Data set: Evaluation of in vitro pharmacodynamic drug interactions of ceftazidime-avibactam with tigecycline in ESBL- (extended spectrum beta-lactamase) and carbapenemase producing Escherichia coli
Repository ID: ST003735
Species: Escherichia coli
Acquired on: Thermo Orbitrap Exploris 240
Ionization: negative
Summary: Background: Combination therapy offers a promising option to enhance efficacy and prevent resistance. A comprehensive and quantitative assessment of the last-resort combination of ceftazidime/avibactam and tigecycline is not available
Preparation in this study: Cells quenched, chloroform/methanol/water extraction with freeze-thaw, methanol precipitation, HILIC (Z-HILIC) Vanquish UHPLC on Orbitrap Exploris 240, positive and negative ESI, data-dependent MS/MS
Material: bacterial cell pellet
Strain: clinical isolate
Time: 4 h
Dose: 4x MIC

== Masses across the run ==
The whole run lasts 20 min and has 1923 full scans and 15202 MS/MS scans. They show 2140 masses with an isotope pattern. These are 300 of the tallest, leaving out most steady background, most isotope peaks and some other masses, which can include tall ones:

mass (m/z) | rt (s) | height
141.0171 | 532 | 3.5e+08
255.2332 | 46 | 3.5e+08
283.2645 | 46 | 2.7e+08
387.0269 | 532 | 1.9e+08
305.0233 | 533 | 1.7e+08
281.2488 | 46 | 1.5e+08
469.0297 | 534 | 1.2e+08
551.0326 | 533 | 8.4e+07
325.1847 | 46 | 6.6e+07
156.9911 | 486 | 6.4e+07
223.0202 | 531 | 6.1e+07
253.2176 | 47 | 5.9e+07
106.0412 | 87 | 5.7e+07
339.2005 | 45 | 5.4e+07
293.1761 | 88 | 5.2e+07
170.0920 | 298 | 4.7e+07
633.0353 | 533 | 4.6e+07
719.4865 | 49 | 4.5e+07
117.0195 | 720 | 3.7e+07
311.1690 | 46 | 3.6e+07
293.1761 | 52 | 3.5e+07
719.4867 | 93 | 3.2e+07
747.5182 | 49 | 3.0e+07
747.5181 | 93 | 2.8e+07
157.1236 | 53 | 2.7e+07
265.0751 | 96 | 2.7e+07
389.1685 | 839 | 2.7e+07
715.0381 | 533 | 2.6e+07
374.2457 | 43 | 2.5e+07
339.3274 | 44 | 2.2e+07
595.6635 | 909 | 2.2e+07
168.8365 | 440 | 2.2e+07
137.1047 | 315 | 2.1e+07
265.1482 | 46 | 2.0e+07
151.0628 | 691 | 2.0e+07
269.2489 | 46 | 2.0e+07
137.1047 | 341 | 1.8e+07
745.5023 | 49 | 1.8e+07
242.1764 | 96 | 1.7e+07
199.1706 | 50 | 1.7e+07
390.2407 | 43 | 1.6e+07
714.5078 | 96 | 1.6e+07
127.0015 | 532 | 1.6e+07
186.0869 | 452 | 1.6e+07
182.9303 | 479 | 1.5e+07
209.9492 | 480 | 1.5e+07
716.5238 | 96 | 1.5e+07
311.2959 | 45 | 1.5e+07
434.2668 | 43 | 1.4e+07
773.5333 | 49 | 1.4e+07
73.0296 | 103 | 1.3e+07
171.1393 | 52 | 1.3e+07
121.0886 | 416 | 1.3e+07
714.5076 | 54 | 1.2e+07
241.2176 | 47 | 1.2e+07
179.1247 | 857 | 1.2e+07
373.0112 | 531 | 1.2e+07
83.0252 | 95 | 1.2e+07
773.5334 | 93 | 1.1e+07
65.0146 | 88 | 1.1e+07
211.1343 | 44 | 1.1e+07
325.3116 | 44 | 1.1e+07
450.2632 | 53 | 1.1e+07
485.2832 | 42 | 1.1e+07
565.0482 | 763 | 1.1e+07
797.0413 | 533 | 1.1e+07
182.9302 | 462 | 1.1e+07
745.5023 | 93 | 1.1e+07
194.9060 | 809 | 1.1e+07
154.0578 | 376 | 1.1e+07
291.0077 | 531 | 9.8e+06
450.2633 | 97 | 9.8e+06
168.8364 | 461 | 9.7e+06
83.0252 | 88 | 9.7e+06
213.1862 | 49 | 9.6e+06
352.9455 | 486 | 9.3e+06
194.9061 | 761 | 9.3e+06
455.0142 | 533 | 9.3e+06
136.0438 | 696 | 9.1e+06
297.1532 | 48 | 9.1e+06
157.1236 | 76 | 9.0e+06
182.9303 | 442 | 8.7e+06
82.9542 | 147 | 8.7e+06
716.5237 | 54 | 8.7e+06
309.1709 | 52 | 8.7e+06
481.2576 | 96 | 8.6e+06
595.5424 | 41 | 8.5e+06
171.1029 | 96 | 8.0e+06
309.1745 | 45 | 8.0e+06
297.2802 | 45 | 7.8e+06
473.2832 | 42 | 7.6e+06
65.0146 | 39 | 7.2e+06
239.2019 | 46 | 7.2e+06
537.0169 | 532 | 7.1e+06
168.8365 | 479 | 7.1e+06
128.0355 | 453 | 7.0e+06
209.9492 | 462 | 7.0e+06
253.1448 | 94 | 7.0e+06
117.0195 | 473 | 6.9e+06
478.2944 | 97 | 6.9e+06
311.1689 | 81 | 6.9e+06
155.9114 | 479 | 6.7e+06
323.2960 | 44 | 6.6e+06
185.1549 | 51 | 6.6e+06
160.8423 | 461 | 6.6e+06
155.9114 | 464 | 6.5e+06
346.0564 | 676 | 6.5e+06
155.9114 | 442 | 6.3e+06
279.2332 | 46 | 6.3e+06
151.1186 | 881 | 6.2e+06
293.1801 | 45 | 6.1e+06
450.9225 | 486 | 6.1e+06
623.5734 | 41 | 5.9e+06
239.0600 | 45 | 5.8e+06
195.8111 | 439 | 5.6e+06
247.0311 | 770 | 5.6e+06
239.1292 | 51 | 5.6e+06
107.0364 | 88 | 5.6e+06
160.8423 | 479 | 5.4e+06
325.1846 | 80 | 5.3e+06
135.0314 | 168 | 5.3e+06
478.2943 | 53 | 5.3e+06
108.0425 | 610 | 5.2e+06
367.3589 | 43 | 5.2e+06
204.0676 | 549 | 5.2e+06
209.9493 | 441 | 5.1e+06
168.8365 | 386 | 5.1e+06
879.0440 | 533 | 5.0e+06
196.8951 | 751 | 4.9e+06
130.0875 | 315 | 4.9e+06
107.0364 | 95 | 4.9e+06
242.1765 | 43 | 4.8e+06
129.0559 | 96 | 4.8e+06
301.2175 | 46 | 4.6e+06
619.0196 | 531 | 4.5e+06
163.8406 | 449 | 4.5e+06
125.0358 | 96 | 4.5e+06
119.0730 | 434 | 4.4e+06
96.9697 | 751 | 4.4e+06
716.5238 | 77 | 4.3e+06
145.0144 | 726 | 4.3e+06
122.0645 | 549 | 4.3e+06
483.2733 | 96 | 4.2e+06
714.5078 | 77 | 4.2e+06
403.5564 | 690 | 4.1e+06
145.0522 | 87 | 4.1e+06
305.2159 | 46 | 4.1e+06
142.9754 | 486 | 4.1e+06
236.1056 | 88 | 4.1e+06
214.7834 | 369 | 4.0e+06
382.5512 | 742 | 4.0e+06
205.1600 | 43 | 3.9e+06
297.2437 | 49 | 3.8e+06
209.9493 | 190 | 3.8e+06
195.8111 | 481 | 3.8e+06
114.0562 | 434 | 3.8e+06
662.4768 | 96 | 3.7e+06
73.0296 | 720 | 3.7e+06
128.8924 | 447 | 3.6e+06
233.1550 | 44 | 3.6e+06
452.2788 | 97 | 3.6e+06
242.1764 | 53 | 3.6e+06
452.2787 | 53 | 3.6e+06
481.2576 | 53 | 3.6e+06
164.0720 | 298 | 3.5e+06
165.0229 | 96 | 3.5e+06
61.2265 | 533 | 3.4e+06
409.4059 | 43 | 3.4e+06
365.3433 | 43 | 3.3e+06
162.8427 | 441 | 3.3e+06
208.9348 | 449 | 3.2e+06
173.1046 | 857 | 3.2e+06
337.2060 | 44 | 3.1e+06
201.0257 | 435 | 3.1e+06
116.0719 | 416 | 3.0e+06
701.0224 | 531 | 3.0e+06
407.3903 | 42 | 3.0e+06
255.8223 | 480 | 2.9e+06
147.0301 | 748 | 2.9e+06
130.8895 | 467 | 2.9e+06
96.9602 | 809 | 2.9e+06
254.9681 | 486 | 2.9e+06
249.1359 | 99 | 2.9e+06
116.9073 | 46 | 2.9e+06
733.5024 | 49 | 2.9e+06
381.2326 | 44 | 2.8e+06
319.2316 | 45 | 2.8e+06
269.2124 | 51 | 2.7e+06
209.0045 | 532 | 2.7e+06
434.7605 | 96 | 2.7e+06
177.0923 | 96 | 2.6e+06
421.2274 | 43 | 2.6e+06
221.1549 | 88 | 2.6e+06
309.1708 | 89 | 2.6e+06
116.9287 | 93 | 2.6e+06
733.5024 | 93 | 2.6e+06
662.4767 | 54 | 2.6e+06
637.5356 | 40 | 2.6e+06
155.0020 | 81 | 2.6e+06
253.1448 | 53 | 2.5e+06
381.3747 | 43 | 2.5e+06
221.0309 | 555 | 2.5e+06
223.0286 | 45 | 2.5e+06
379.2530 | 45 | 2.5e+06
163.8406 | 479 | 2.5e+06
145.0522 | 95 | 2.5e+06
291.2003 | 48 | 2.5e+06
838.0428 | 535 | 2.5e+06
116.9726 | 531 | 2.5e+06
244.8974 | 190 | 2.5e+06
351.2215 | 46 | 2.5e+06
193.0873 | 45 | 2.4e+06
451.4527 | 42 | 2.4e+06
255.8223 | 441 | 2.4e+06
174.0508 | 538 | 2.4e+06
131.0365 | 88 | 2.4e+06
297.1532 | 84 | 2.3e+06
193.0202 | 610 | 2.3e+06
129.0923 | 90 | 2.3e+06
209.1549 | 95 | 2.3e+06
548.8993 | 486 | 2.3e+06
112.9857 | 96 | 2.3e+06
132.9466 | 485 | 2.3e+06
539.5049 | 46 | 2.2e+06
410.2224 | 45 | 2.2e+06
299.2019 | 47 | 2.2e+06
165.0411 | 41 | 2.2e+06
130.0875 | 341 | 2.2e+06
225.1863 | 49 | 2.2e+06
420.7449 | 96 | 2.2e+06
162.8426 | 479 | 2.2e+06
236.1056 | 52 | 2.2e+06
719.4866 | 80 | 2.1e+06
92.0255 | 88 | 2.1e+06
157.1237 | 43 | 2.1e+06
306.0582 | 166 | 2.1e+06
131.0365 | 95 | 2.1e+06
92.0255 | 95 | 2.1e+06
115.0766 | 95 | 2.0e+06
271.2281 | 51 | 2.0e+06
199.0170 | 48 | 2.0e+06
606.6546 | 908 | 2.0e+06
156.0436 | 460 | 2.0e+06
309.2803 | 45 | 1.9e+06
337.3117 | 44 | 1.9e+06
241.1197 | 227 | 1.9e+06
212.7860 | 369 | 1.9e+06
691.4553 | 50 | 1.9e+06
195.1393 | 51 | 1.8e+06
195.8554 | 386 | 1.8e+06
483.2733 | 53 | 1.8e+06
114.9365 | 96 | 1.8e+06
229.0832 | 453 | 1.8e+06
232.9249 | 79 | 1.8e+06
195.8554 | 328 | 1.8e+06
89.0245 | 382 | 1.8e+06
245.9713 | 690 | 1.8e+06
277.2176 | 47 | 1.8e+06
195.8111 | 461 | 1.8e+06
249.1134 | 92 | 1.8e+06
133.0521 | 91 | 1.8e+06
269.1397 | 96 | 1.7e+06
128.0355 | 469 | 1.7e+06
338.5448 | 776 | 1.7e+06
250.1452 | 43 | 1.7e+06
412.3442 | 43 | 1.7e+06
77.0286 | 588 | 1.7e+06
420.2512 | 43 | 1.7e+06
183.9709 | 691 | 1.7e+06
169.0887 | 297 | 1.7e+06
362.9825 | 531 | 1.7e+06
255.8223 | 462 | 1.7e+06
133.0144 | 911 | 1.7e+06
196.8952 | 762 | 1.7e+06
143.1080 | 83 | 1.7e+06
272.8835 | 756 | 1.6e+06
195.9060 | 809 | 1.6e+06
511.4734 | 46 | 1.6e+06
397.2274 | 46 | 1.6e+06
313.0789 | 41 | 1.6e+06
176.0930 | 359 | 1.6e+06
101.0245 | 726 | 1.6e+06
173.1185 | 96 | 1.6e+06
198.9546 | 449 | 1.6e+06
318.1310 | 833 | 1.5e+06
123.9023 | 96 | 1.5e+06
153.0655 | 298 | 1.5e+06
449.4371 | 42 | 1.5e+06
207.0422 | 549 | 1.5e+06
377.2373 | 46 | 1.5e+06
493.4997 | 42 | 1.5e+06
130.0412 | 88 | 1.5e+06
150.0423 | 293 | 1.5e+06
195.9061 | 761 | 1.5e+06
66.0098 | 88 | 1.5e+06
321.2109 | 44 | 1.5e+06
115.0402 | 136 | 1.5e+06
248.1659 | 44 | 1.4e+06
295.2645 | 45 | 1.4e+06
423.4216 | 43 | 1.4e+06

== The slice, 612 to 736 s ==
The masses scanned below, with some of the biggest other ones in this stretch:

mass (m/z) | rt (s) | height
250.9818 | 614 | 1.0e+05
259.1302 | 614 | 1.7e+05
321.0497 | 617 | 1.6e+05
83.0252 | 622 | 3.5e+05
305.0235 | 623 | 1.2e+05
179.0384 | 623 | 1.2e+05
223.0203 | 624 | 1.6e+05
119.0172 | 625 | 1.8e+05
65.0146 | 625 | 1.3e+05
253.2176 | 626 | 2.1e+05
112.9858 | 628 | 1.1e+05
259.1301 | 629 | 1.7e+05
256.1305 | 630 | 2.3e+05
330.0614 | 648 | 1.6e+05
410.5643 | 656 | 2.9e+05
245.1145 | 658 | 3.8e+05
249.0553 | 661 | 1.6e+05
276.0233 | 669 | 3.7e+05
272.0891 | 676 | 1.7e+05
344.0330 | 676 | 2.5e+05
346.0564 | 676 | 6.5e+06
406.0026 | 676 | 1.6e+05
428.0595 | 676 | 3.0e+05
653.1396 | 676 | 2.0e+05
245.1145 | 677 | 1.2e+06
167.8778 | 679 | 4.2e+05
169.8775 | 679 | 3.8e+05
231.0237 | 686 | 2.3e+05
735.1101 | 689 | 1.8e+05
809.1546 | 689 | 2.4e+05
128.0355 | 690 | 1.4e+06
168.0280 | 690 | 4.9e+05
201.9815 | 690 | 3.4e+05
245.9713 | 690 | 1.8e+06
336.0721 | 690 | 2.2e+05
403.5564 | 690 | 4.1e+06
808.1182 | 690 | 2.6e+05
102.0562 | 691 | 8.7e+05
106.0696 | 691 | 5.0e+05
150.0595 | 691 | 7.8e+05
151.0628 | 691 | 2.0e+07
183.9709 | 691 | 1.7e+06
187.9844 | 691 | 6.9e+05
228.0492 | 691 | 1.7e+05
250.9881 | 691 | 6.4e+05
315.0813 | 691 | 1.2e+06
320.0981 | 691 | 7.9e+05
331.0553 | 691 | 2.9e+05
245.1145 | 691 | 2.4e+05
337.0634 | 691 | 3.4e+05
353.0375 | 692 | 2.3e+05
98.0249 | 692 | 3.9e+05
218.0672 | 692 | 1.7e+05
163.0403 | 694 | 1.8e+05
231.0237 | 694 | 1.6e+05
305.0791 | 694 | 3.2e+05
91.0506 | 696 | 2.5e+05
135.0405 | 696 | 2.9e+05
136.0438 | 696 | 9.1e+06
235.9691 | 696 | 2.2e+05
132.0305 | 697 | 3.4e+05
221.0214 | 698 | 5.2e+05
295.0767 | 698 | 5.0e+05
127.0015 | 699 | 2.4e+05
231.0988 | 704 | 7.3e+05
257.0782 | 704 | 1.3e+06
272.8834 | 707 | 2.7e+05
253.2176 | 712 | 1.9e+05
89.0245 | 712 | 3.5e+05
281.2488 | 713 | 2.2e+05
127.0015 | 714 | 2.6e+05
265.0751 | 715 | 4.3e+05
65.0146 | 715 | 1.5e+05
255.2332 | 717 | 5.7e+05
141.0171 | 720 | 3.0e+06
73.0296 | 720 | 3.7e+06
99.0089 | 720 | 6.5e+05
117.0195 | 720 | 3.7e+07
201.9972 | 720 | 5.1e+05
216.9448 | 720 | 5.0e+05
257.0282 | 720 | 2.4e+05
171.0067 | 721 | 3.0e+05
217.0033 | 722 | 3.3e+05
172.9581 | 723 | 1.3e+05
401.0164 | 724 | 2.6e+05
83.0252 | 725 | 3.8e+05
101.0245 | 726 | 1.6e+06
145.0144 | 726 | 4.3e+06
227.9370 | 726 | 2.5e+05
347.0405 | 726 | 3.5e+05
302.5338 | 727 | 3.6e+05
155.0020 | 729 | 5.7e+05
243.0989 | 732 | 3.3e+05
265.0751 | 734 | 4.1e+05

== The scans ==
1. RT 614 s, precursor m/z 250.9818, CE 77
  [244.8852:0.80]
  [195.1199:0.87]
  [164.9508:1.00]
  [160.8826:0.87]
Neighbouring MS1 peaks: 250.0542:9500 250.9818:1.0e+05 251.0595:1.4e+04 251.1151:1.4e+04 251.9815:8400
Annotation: Reads as inorganic or metal-containing ion.

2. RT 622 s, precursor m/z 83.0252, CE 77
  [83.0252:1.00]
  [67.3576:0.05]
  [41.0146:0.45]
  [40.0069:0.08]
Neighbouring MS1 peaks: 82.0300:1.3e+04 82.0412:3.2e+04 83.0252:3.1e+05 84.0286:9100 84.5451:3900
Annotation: C3H3N2O-; most likely C3H4N2O as [M-H]-. No structure assigned.
Structure candidates for C3H4N2O [M-H]-, most likely first:
  N-cyanoacetamide, CC(=O)NC#N, p=0.45
  other, p=0.55

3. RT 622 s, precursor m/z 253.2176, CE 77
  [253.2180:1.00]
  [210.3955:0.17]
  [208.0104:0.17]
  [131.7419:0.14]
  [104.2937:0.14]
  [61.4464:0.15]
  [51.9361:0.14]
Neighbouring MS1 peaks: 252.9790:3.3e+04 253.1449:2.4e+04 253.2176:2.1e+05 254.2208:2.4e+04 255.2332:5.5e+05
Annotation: Ion formula C16H29O2-; adduct and structure open. This scan alone may not settle the call.

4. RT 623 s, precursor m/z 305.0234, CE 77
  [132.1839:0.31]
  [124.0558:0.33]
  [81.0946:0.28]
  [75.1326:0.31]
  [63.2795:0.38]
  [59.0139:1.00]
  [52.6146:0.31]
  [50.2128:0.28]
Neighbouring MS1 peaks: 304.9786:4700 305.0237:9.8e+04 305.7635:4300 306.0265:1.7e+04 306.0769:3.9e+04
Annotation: Probably not a sample metabolite as such: salt cluster ion, C8H12O8Na3-. This scan alone may not settle the call.

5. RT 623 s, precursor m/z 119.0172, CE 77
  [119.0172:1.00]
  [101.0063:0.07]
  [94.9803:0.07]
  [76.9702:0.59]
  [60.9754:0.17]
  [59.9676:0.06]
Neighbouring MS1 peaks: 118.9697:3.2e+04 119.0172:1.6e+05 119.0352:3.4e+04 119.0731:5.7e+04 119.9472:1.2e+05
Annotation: Tentative composition C4H7O2S-.
Peak formulas, by exact mass:
  119.0172 = C4H7O2S- (precursor)
  101.0063 = C4H5OS- (H2O lost)
  76.9702 = CHO2S- (C3H6 lost)
  60.9754 = CHOS- (C3H6O lost)

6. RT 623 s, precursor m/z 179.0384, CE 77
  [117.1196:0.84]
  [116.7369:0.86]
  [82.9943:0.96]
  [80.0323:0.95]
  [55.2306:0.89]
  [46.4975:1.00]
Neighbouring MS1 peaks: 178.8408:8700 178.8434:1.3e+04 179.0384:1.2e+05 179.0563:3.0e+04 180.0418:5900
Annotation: Tentative composition C6H11O4S-. This scan alone may not settle the call. Much of the strong signal is not assigned to this ion.

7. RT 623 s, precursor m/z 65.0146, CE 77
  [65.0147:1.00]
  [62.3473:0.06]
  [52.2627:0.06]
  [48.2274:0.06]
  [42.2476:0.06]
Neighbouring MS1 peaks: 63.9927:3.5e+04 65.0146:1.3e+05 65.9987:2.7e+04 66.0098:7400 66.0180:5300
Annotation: Tentative composition C3HN2-. This scan alone may not settle the call.

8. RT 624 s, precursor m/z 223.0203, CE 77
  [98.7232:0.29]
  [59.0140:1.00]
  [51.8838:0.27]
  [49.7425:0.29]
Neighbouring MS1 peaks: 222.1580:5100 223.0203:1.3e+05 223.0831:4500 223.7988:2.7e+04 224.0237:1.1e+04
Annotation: Probably not a sample metabolite as such: salt cluster ion, C6H9O6Na2-. This scan alone may not settle the call.

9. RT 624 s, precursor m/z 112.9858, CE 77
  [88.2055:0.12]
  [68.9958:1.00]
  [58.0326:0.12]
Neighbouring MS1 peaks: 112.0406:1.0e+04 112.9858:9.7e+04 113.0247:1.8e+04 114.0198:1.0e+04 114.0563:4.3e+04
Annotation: [M-H]- of C2HF3O2; best candidate, uncertain: Trifluoroacetic acid, O=C(O)C(F)(F)F.
Structure candidates for C2HF3O2 [M-H]-, most likely first:
  Trifluoroacetic acid, O=C(O)C(F)(F)F, p=0.69
  2,2-difluoro-2-hydroxyacetyl fluoride, O=C(F)C(O)(F)F, p=0.07
  3,3,4-trifluorodioxetane, FC1OOC1(F)F, p=0.03
  other, p=0.21
Peak formulas, by exact mass:
  68.9958 = CF3- (CO2 lost)

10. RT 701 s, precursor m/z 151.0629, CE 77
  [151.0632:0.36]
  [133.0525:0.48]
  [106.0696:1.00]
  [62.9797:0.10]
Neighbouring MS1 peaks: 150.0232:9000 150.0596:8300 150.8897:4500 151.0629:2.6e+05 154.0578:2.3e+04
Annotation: Tentative composition C6H7N4O-. This scan alone may not settle the call. Much of the strong signal is not assigned to this ion.

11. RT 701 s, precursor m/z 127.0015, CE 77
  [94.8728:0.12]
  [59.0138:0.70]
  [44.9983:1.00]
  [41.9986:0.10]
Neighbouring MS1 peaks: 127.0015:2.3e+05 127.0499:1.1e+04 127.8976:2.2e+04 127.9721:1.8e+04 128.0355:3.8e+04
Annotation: Probably not a sample metabolite as such: salt cluster ion, C3H4O4Na-.

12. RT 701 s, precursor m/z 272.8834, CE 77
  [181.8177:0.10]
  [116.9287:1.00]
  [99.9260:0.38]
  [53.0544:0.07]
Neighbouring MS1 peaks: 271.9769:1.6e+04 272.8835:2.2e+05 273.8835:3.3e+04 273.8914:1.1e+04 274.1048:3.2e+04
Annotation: Reads as inorganic or metal-containing ion. This scan alone may not settle the call.

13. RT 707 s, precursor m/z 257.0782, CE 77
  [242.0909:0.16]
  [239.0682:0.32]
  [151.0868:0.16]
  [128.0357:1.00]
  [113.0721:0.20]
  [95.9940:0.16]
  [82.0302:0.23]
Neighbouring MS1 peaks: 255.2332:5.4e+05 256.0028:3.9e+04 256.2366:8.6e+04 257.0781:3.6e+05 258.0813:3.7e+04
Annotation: Ion formula C10H13N2O6-; adduct and structure open. Likely class: Carboxylic acids and derivatives.
Peak formulas, by exact mass:
  239.0682 = C10H11N2O5- (H2O lost)
  128.0357 = C5H6NO3- (C5H7NO3 lost)
  113.0721 = C5H9N2O- (C5H4O5 lost)
  82.0302 = C4H4NO- (C6H9NO5 lost)

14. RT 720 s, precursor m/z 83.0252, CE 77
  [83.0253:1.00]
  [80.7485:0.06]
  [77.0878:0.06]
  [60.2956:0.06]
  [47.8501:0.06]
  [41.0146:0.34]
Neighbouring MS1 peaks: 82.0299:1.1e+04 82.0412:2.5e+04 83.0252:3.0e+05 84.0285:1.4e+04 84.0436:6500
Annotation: Ion formula C3H3N2O-; adduct and structure open. This scan alone may not settle the call.
Structure candidates for C3H4N2O [M-H]-, most likely first:
  3-methylidene-1,2,4-oxadiazole, C=C1N=CON1, p=0.08
  1,3-Dihydroimidazol-2-one, O=c1[nH]cc[nH]1, p=0.05
  Cyanoacetamide, N#CCC(N)=O, p=0.05
  other, p=0.82

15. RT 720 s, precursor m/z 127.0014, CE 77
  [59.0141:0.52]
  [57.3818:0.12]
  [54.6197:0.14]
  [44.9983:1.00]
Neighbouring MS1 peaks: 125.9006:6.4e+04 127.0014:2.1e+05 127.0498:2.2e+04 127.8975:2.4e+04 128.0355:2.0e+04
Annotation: Probably not a sample metabolite as such: salt cluster ion, C3H4O4Na-.

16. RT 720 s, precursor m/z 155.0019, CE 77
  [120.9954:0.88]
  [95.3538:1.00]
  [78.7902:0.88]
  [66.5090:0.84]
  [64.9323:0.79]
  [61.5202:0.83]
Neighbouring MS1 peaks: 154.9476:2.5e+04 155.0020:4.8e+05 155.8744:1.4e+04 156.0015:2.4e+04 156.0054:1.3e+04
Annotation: Tentative composition C3H7O5S-. This scan alone may not settle the call. Much of the strong signal is not assigned to this ion.

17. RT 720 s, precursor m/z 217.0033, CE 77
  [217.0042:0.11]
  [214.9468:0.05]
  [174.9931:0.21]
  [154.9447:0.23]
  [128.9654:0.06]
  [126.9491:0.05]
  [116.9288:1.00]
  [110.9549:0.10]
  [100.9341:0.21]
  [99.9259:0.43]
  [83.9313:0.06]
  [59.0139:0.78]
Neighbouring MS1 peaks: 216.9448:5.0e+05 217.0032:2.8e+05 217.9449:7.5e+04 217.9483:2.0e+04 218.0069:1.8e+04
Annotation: Unknown. The spectrum may be mixed.

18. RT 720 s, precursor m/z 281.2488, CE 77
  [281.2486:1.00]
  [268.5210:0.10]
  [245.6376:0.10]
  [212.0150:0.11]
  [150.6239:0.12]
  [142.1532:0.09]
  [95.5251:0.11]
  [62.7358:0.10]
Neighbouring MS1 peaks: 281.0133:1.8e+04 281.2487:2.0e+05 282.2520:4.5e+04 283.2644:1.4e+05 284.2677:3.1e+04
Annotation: Ion formula C18H33O2-; adduct and structure open. This scan alone may not settle the call.

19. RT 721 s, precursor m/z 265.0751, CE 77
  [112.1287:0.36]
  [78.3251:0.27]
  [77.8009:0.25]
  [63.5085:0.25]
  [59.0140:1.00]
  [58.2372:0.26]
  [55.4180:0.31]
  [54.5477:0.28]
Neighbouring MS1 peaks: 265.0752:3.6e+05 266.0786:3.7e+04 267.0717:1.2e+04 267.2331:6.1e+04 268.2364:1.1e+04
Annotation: Tentative composition C10H17O6S-. This scan alone may not settle the call. Much of the strong signal is not assigned to this ion.

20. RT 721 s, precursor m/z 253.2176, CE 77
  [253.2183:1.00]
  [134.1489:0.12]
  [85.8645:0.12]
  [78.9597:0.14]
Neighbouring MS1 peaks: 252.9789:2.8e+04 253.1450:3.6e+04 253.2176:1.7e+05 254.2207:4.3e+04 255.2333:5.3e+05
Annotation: Ion formula C16H29O2-; adduct and structure open.

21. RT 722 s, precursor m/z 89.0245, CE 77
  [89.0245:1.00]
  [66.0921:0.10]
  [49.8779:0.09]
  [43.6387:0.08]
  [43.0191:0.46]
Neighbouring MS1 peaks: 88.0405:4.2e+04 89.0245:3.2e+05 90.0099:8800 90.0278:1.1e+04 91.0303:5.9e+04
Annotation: Ion formula C3H5O3-; adduct and structure open. This scan alone may not settle the call.
Peak formulas, by exact mass:
  89.0245 = C3H5O3- (precursor)
  43.0191 = C2H3O- (CH2O2 lost)

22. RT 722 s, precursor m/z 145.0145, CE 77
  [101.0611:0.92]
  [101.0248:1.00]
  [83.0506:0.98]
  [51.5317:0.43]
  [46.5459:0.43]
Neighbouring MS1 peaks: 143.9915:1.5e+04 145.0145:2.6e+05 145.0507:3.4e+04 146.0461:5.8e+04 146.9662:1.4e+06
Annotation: Ion formula C5H5O5-; adduct and structure open. This scan alone may not settle the call. Much of the strong signal is not assigned to this ion.

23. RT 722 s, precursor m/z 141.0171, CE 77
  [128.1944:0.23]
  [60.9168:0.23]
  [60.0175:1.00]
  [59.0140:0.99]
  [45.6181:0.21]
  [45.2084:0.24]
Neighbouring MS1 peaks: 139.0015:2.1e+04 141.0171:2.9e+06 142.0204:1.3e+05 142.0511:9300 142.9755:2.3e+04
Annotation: Tentative composition C4H6NaO4-. Another ion of the same compound would help confirm this. Much of the strong signal is not assigned to this ion.

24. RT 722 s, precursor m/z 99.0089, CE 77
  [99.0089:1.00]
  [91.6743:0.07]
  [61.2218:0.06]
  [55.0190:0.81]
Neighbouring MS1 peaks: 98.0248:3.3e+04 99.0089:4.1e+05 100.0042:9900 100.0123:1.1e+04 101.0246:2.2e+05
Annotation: C4H3O3-; most likely C4H4O3 as [M-H]-. No structure assigned. This scan alone may not settle the call.
Structure candidates for C4H4O3 [M-H]-, most likely first:
  Succinic anhydride, O=C1CCC(=O)O1, p=0.31
  4-oxooxetane-2-carbaldehyde, O=CC1CC(=O)O1, p=0.07
  other, p=0.62
Peak formulas, by exact mass:
  99.0089 = C4H3O3- (precursor)
  55.0190 = C3H3O- (CO2 lost)

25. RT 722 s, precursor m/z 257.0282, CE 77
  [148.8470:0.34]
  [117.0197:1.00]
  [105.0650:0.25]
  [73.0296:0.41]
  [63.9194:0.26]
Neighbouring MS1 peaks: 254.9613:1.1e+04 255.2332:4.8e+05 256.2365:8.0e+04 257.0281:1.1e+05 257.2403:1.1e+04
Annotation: Not annotated.

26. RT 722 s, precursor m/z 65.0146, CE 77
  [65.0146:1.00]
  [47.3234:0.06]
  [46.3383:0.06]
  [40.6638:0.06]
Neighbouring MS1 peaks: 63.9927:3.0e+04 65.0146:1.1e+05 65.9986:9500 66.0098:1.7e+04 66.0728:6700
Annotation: Ion formula C3HN2-; adduct and structure open. This scan alone may not settle the call.

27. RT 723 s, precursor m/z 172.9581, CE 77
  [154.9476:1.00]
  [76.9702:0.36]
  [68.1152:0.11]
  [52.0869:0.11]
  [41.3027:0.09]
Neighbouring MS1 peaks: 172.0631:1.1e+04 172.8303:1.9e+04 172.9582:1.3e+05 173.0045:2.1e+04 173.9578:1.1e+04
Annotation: Ion formula C2H5O5S2-; adduct and structure open. This scan alone may not settle the call.
Peak formulas, by exact mass:
  154.9476 = C2H3O4S2- (H2O lost)
  76.9702 = CHO2S- (CH4O3S lost)

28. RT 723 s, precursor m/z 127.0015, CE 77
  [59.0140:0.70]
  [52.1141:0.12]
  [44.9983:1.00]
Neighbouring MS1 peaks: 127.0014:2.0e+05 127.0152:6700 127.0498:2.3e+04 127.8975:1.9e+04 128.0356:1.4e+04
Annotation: Probably not a sample metabolite as such: salt cluster ion, C3H4O4Na-.

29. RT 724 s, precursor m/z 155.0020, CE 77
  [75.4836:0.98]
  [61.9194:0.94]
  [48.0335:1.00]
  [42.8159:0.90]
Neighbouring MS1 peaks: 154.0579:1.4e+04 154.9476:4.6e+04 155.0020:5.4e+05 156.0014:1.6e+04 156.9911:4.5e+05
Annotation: Tentative composition C3H7O5S-. This scan alone may not settle the call. Much of the strong signal is not assigned to this ion.

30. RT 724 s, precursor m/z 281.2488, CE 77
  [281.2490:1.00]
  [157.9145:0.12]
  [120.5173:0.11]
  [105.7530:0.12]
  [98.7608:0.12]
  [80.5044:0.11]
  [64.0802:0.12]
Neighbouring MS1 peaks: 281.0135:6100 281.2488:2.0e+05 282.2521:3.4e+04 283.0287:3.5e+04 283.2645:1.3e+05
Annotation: Ion formula C18H33O2-; adduct and structure open. This scan alone may not settle the call.

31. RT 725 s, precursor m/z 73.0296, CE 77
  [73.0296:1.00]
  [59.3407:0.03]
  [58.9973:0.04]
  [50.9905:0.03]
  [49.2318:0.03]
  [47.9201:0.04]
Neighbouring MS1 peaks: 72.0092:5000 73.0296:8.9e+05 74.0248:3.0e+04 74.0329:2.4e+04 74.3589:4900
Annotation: Ion formula C3H5O2-; adduct and structure open.

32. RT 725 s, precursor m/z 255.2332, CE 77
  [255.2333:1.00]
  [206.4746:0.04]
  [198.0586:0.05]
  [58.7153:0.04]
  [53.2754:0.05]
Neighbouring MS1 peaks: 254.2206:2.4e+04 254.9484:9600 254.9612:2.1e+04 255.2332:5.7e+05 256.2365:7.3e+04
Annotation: Ion formula C16H31O2-; adduct and structure open. This scan alone may not settle the call.

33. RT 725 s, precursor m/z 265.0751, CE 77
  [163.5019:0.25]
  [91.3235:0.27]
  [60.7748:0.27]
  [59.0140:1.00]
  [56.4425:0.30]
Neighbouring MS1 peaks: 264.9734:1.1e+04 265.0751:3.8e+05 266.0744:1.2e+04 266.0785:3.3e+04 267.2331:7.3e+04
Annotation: Tentative composition C10H17O6S-. This scan alone may not settle the call. Much of the strong signal is not assigned to this ion.

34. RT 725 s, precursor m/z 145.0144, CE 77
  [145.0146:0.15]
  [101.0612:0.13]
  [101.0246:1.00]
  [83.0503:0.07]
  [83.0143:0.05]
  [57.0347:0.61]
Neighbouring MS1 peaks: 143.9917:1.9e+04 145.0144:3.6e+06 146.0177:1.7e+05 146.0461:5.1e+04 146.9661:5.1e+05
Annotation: [M-H]- of C5H6O5; best candidate, uncertain: Alpha-ketoglutaric acid, O=C(O)CCC(=O)C(=O)O.
Structure candidates for C5H6O5 [M-H]-, most likely first:
  Alpha-ketoglutaric acid, O=C(O)CCC(=O)C(=O)O, p=0.65
  Acetonedicarboxylic acid, O=C(O)CC(=O)CC(=O)O, p=0.09
  other, p=0.26
Peak formulas, by exact mass:
  145.0146 = C5H5O5- (precursor)
  101.0246 = C4H5O3- (CO2 lost)
  83.0143 = C4H3O2- (CH2O3 lost)
  57.0347 = C3H5O- (C2O4 lost)

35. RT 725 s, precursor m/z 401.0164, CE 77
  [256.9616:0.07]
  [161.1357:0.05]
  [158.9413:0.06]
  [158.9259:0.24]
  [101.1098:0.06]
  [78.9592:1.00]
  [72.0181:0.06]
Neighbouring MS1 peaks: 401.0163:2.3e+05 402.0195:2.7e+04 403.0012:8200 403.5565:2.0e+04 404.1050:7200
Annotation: [M-H]- of C10H16N2O11P2, probably TDP, Cc1cn(C2CC(O)C(COP(=O)(O)OP(=O)(O)O)O2)c(=O)[nH]c1=O.
Structure candidates for C10H16N2O11P2 [M-H]-, most likely first:
  TDP, Cc1cn(C2CC(O)C(COP(=O)(O)OP(=O)(O)O)O2)c(=O)[nH]c1=O, p=0.72
  NOC1=NC(=O)C(C2CC(O)C(COP(=O)(O)OP(=O)(O)O)O2)C=C1, p=0.03
  other, p=0.25
Peak formulas, by exact mass:
  158.9413 = C4HO3P2-
  78.9592 = O3P- metaphosphate

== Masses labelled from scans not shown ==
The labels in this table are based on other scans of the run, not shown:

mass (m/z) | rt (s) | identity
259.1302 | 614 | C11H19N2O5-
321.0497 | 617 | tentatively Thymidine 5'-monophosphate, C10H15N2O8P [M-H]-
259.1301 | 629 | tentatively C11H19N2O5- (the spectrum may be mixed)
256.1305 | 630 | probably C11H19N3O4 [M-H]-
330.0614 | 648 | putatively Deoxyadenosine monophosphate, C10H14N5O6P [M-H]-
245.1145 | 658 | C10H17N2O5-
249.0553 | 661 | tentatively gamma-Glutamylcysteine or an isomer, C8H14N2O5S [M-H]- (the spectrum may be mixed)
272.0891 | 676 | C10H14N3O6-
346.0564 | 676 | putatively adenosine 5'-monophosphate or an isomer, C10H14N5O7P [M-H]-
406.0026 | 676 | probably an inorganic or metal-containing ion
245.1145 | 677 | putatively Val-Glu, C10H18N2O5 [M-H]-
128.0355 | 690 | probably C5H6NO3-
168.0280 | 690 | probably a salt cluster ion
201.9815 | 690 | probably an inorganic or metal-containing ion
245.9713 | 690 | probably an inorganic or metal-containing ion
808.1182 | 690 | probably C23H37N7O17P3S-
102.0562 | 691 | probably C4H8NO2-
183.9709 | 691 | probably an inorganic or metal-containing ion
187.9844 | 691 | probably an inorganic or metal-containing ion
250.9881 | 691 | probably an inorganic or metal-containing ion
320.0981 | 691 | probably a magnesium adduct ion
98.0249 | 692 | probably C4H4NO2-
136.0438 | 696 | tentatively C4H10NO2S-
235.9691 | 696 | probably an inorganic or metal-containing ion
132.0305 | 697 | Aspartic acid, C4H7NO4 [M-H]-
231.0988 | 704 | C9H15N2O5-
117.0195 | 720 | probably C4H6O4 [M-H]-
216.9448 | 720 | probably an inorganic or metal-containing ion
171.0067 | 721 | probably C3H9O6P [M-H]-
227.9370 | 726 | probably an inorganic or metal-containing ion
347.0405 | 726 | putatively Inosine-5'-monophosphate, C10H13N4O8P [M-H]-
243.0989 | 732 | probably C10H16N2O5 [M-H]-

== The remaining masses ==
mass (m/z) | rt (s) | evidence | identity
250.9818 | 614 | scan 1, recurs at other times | probably an inorganic or metal-containing ion (perhaps background, or a peak's tail)
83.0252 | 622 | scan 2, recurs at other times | probably C3H4N2O [M-H]- (perhaps background, or a peak's tail)
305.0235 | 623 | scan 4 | probably a salt cluster ion
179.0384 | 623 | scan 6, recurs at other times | tentatively C6H11O4S- (the spectrum may be mixed) (perhaps background, or a peak's tail)
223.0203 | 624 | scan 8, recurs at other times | probably a salt cluster ion (perhaps background, or a peak's tail)
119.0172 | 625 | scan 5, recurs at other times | tentatively C4H7O2S- (perhaps background, or a peak's tail)
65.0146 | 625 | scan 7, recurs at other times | tentatively C3HN2- (perhaps background, or a peak's tail)
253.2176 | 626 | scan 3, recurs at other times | probably C16H29O2- (perhaps background, or a peak's tail)
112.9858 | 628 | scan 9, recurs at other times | tentatively Trifluoroacetic acid, C2HF3O2 [M-H]-, usually a lab contaminant (perhaps background, or a peak's tail)
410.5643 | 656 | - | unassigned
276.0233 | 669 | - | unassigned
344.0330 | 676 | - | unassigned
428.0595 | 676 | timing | probably [M-H+CH3COONa]- of the molecule that gives 346.0564 (putatively adenosine 5'-monophosphate or an isomer)
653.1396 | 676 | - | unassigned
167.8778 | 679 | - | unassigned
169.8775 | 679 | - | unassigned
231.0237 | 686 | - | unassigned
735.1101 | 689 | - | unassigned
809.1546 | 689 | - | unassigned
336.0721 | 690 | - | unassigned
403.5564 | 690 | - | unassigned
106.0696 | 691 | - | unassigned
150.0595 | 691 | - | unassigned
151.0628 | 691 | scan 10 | tentatively C6H7N4O- (the spectrum may be mixed)
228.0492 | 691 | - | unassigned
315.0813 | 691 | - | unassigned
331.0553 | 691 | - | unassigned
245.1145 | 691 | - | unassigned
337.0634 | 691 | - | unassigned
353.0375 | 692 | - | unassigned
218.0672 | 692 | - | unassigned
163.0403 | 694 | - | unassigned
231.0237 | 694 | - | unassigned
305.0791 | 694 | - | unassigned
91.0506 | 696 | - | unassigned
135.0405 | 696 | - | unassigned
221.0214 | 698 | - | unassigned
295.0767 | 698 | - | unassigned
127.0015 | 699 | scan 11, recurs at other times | probably a salt cluster ion (perhaps background, or a peak's tail)
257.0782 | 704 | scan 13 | C10H13N2O6-
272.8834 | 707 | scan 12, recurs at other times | probably an inorganic or metal-containing ion (perhaps background, or a peak's tail)
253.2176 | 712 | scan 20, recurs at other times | probably C16H29O2- (perhaps background, or a peak's tail)
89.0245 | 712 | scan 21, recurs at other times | probably C3H5O3- (perhaps background, or a peak's tail)
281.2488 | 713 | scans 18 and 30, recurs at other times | probably C18H33O2- (perhaps background, or a peak's tail)
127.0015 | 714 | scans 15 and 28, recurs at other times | probably a salt cluster ion (perhaps background, or a peak's tail)
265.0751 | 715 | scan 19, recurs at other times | tentatively C10H17O6S- (the spectrum may be mixed) (perhaps background, or a peak's tail)
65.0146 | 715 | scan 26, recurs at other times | probably C3HN2- (perhaps background, or a peak's tail)
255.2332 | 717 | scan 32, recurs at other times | probably C16H31O2- (perhaps background, or a peak's tail)
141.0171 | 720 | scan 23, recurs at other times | tentatively C4H6NaO4- (the spectrum may be mixed) (perhaps background, or a peak's tail)
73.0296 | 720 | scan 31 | probably C3H5O2-
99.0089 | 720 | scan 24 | probably C4H4O3 [M-H]-
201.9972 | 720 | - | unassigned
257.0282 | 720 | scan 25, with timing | probably [2M+Na-2H]- of the molecule that gives 117.0195 (C4H6O4)
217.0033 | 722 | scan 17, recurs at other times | unassigned (perhaps background, or a peak's tail)
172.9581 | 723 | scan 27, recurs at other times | probably C2H5O5S2- (perhaps background, or a peak's tail)
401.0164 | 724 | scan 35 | likely TDP, C10H16N2O11P2 [M-H]-
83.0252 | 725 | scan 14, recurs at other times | probably C3H3N2O- (perhaps background, or a peak's tail)
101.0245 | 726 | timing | probably an in-source fragment of the molecule that gives 145.0144 (tentatively Alpha-ketoglutaric acid)
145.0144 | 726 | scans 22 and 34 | tentatively Alpha-ketoglutaric acid, C5H6O5 [M-H]-
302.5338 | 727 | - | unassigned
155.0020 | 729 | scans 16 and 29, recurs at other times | tentatively C3H7O5S- (the spectrum may be mixed) (perhaps background, or a peak's tail)
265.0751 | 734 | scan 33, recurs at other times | tentatively C10H17O6S- (the spectrum may be mixed) (perhaps background, or a peak's tail)

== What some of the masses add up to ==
- At 676 s, 2 masses probably come from one molecule, putatively adenosine 5'-monophosphate or an isomer (C10H14N5O7P): 346.0564 [M-H]- and 428.0595 [M-H+CH3COONa]-.
- At 720 s, 2 masses probably come from one molecule, C4H6O4: 117.0195 [M-H]- and 257.0282 [2M+Na-2H]-.
- At 726 s, 2 masses probably come from one molecule, tentatively Alpha-ketoglutaric acid (C5H6O5): 145.0144 [M-H]- and 101.0245 fragment.